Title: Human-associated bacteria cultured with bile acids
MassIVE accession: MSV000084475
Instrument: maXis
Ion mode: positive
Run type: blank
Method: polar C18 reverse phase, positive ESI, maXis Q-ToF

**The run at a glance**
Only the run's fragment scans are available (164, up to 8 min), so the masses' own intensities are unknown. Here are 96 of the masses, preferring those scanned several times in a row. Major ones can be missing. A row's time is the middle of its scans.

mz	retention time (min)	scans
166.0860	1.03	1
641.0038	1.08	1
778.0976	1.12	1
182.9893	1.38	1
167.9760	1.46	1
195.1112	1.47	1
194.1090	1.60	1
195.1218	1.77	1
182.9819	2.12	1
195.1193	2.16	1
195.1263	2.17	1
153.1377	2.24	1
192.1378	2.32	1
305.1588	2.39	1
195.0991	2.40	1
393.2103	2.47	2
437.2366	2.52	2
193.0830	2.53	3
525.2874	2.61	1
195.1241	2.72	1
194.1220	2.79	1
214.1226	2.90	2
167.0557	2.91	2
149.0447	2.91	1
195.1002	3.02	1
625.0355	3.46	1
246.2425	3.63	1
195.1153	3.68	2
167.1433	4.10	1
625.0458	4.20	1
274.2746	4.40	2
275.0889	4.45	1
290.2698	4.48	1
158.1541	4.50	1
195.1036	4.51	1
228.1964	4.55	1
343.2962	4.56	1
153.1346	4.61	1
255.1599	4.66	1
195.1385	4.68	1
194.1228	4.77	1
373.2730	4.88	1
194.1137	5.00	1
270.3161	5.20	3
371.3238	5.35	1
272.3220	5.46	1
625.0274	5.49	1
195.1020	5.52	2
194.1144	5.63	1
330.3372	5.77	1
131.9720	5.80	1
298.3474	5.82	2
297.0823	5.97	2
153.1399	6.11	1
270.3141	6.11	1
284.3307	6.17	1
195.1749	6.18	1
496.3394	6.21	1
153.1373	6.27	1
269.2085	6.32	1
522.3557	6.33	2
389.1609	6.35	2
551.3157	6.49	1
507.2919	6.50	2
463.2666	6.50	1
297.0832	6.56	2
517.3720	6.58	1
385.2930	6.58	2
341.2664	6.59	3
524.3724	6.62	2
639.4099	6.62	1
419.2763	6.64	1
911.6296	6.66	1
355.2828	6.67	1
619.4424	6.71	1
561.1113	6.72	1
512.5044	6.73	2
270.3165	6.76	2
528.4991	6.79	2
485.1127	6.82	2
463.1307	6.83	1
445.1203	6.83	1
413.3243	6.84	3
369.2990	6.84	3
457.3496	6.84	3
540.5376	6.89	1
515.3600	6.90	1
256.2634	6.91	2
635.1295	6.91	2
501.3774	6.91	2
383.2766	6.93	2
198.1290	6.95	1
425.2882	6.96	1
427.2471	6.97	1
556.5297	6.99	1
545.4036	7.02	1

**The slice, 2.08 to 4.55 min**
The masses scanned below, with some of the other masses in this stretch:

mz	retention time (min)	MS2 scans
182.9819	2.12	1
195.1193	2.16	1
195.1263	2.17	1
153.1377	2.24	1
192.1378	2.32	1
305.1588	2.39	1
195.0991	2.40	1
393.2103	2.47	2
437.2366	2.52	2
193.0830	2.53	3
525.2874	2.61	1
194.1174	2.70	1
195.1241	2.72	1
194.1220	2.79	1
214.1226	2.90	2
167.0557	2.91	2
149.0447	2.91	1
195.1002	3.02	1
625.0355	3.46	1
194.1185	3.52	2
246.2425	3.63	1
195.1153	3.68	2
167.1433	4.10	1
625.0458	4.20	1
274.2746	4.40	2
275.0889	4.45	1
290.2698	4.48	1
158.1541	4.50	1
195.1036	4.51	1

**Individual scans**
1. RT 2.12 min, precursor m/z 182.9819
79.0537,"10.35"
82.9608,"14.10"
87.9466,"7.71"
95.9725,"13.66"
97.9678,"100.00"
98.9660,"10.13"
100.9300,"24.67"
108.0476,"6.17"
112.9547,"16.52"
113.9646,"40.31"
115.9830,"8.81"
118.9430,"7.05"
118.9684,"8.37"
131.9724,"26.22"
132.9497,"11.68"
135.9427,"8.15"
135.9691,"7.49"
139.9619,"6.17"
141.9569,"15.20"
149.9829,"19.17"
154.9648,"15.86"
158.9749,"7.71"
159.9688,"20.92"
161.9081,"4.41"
Likely inorganic or metal-containing ion. Confidence 0.65.

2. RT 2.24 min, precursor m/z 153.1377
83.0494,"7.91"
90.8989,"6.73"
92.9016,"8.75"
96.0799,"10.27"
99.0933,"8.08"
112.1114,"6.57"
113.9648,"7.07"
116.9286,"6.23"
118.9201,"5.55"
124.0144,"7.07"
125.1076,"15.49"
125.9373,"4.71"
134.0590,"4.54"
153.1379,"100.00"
Composition C9H17N2+; not identified further. A better scan would help confirm this.

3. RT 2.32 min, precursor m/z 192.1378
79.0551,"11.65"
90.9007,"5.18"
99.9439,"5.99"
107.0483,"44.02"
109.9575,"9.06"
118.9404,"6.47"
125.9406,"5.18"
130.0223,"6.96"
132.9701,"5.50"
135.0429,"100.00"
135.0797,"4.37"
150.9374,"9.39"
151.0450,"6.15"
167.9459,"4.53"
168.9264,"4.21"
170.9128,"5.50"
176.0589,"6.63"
Composition C12H18NO+; not identified further. A better scan would help confirm this. Some main peaks are unassigned, so the spectrum may be mixed.

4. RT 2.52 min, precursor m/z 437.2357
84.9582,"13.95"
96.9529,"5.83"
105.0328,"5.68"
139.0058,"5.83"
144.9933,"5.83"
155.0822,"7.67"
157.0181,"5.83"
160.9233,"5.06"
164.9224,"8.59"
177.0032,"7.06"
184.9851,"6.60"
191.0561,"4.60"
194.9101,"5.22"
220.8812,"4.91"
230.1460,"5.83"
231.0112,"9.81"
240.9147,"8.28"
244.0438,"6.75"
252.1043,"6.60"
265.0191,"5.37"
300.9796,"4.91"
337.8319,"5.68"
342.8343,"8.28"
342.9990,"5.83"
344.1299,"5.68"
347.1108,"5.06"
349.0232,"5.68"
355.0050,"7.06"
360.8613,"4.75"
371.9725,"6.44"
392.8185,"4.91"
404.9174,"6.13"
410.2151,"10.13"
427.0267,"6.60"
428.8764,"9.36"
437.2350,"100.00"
Best ion formula, uncertain: C19H34N4NaO6+. Another ion of the same compound would help confirm this.

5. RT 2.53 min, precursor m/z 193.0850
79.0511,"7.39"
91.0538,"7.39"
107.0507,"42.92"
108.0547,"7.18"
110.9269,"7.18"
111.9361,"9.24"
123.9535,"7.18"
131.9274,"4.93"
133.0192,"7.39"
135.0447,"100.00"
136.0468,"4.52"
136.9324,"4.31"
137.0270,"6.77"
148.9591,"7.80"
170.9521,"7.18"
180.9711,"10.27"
Composition C11H13O3+; not identified further. A better scan would help confirm this. Confidence 0.98.
Structure candidates for C11H12O3 [M+H]+, most likely first:
- Piperonyl acetone, CC(=O)CCc1ccc2c(c1)OCO2 0.18
- none of these 0.82
Annotated peaks:
- 91.0538 C7H7+
- 135.0447 C8H7O2+ (C3H6O lost)

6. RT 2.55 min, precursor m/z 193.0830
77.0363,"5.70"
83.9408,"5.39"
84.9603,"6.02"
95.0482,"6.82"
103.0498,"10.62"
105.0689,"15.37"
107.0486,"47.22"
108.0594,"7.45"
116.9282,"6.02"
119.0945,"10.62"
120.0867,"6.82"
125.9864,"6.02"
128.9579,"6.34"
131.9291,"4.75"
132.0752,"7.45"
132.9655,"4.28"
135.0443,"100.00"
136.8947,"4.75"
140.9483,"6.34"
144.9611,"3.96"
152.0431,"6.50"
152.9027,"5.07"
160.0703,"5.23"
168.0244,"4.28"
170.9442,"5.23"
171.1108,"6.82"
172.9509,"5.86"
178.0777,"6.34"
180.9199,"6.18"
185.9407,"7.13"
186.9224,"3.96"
Best ion formula, uncertain: C9H14NaO3+. A better scan would help confirm this.

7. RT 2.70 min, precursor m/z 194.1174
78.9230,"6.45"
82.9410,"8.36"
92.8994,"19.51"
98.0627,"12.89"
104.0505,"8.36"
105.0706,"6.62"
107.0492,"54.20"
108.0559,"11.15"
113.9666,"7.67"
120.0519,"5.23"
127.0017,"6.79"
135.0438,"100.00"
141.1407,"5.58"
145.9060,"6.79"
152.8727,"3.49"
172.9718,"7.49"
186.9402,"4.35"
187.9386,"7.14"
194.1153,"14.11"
Composition C11H16NO2+; not identified further. A better scan would help confirm this. Confidence 0.98.
Structure candidates for C11H16NO2 [M]+, most likely first:
- (4-carboxyphenyl)methyl-trimethylazanium, C[N+](C)(C)Cc1ccc(C(=O)O)cc1 0.24
- none of these 0.76
Annotated peaks:
- 105.0706 C8H9+ (C3H7NO2 lost)
- 107.0492 C7H7O+ (C4H9NO lost)
- 135.0438 C8H7O2+ (C3H9N lost)
- 194.1153 precursor

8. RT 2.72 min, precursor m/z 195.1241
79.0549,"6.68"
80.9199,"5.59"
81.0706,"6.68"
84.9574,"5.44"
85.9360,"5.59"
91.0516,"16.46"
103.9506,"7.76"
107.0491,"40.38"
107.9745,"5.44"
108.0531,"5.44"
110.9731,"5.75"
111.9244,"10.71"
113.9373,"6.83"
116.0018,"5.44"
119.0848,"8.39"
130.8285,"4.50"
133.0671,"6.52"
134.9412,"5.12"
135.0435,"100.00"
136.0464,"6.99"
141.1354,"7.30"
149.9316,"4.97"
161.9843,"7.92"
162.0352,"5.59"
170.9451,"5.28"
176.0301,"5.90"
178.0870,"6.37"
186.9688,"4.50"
By mass alone: 119.0848 C9H11+.

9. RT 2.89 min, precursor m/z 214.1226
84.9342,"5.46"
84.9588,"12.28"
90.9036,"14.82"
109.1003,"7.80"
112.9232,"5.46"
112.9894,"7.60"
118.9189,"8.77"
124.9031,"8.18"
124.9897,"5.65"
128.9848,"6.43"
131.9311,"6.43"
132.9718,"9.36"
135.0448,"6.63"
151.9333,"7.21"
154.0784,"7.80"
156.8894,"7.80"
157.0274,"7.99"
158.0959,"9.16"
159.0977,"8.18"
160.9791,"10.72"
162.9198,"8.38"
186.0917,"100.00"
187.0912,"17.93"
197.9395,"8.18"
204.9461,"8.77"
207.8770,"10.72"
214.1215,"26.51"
Likely formula C14H15NO ([M+H]+, ion C14H16NO+). Confidence 0.75.
Annotated peaks:
- 109.1003 C8H13+
- 158.0959 C11H12N+ (C3H4O lost)
- 186.0917 C12H12NO+ (C2H4 lost)
- 214.1215 precursor

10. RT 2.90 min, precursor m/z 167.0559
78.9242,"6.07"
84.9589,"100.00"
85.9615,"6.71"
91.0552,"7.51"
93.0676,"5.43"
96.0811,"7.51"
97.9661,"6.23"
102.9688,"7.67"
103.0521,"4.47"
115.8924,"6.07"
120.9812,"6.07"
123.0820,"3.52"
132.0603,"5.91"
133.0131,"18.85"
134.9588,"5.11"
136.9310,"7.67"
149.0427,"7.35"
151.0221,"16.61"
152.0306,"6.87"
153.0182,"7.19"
Best ion formula, uncertain: C5H11O6+. A better scan would help confirm this. Some main peaks are unassigned, so the spectrum may be mixed.

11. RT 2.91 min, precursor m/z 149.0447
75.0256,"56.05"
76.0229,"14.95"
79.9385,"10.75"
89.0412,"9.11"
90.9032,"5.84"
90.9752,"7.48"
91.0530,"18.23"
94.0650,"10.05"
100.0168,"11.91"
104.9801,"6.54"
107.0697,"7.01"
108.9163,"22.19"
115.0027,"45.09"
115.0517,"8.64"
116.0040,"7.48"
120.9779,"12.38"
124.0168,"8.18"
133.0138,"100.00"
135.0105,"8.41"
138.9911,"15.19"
Best ion formula, uncertain: C6H13S2+. A better scan would help confirm this.

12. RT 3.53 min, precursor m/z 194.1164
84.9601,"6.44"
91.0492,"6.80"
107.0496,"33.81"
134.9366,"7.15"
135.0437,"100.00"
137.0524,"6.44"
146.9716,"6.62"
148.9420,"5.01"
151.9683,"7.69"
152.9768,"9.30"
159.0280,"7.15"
Composition C11H16NO2+; not identified further. A better scan would help confirm this. Confidence 0.96.
Structure candidates for C11H16NO2 [M]+, most likely first:
- (4-carboxyphenyl)methyl-trimethylazanium, C[N+](C)(C)Cc1ccc(C(=O)O)cc1 0.24
- none of these 0.76
Annotated peaks:
- 107.0496 C7H7O+ (C4H9NO lost)
- 135.0437 C8H7O2+ (C3H9N lost)

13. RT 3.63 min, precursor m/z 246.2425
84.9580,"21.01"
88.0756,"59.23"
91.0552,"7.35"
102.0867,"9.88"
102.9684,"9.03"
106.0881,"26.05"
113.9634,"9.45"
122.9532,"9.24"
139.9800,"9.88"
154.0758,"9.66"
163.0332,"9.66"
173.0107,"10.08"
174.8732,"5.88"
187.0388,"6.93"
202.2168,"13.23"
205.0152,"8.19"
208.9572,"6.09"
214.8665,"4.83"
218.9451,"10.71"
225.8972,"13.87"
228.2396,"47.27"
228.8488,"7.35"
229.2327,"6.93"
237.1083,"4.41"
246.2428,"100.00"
Composition C14H32NO2+; not identified further.

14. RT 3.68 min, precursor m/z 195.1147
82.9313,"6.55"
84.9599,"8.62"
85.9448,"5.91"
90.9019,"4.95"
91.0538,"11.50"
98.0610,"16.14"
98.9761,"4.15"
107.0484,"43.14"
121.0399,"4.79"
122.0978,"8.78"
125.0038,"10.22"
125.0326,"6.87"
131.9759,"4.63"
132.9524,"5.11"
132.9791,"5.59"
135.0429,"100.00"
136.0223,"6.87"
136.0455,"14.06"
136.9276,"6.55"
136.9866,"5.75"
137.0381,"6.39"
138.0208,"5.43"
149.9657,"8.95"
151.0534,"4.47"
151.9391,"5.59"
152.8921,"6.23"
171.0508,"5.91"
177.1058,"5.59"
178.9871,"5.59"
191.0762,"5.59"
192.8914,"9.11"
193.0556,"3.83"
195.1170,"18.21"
By mass alone: 98.0610 C5H8NO+, 91.0538 C7H7+.

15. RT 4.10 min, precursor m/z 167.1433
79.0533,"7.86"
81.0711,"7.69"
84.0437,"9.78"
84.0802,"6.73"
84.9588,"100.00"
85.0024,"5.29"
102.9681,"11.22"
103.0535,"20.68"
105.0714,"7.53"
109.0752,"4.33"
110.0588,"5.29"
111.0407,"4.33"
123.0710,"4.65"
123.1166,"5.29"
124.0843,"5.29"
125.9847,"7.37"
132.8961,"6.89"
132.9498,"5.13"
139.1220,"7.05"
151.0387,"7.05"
Best ion formula, uncertain: C11H19O+. The call may need more than this one scan. Some main peaks are unassigned, so the spectrum may be mixed.

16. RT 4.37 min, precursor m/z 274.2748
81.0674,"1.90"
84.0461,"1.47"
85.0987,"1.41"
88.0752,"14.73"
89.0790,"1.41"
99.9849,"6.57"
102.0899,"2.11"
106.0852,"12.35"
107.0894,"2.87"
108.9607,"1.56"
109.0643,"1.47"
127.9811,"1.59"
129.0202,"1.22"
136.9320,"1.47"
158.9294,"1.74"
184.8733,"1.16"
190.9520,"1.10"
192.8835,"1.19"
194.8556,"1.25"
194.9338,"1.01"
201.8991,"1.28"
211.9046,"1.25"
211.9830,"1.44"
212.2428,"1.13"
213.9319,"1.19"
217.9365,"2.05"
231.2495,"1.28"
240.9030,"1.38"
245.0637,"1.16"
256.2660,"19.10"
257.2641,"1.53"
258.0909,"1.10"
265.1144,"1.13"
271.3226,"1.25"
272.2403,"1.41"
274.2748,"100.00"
Likely formula C16H35NO2 ([M+H]+, ion C16H36NO2+).

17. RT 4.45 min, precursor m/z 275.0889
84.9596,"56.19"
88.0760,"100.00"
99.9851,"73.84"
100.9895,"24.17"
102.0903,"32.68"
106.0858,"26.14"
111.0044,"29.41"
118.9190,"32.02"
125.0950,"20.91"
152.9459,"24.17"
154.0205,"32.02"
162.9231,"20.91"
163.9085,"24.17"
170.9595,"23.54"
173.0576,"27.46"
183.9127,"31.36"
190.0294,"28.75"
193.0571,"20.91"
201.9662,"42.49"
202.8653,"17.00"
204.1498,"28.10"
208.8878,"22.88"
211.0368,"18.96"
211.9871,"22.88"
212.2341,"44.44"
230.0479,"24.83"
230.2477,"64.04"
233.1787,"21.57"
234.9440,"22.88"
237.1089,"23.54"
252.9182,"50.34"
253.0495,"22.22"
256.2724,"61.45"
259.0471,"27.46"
By mass alone: 106.0858 C4H12NO2+, 88.0760 C4H10NO+.

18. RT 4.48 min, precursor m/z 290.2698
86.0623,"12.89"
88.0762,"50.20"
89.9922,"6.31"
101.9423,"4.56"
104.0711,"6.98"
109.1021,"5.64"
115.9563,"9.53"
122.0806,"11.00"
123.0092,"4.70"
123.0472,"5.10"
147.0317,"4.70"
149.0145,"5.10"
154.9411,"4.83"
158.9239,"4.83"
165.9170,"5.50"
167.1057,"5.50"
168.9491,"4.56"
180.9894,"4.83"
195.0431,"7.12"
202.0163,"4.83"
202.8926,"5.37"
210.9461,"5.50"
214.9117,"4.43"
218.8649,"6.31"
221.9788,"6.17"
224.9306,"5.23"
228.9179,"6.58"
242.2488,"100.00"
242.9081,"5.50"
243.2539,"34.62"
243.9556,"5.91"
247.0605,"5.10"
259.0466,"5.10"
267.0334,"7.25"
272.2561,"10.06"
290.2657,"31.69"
Best ion formula, uncertain: C16H36NO3+. Confidence 0.87.
Annotated peaks:
- 88.0762 C4H10NO+
- 104.0711 C4H10NO2+
- 109.1021 C8H13+
- 122.0806 C4H12NO3+
- 242.2488 C15H32NO+ (CH4O2 lost)
- 290.2657 precursor

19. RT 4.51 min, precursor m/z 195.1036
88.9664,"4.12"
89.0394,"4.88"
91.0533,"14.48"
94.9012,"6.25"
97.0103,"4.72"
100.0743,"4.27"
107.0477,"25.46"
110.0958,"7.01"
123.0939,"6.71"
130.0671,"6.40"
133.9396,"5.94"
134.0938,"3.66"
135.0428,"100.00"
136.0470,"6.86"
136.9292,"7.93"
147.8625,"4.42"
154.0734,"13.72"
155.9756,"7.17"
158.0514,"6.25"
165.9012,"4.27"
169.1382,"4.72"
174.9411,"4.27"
No confident match or formula.

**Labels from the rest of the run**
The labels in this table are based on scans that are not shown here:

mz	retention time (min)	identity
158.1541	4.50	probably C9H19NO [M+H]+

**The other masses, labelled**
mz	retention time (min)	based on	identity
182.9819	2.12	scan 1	probably an inorganic or metal-containing ion
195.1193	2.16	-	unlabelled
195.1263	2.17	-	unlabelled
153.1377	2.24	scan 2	probably C9H17N2+
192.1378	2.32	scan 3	probably C12H18NO+ (the spectrum may be mixed)
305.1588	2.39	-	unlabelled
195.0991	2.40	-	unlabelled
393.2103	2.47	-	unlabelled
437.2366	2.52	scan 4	tentatively C19H34N4NaO6+
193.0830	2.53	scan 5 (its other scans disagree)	probably C11H13O3+
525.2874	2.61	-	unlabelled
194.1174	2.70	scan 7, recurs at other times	probably C11H16NO2+ (perhaps background, or a peak's tail)
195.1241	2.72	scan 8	unlabelled
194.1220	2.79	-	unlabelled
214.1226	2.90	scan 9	probably C14H15NO [M+H]+
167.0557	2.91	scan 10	tentatively C5H11O6+ (the spectrum may be mixed)
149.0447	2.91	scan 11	tentatively C6H13S2+
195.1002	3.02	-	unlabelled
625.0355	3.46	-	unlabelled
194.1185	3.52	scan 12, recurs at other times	probably C11H16NO2+ (perhaps background, or a peak's tail)
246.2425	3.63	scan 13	probably C14H32NO2+
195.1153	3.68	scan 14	unlabelled
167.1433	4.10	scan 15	tentatively C11H19O+ (the spectrum may be mixed)
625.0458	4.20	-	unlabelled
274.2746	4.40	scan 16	probably C16H35NO2 [M+H]+
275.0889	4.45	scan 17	unlabelled
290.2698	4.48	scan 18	tentatively C16H36NO3+
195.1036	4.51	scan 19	unlabelled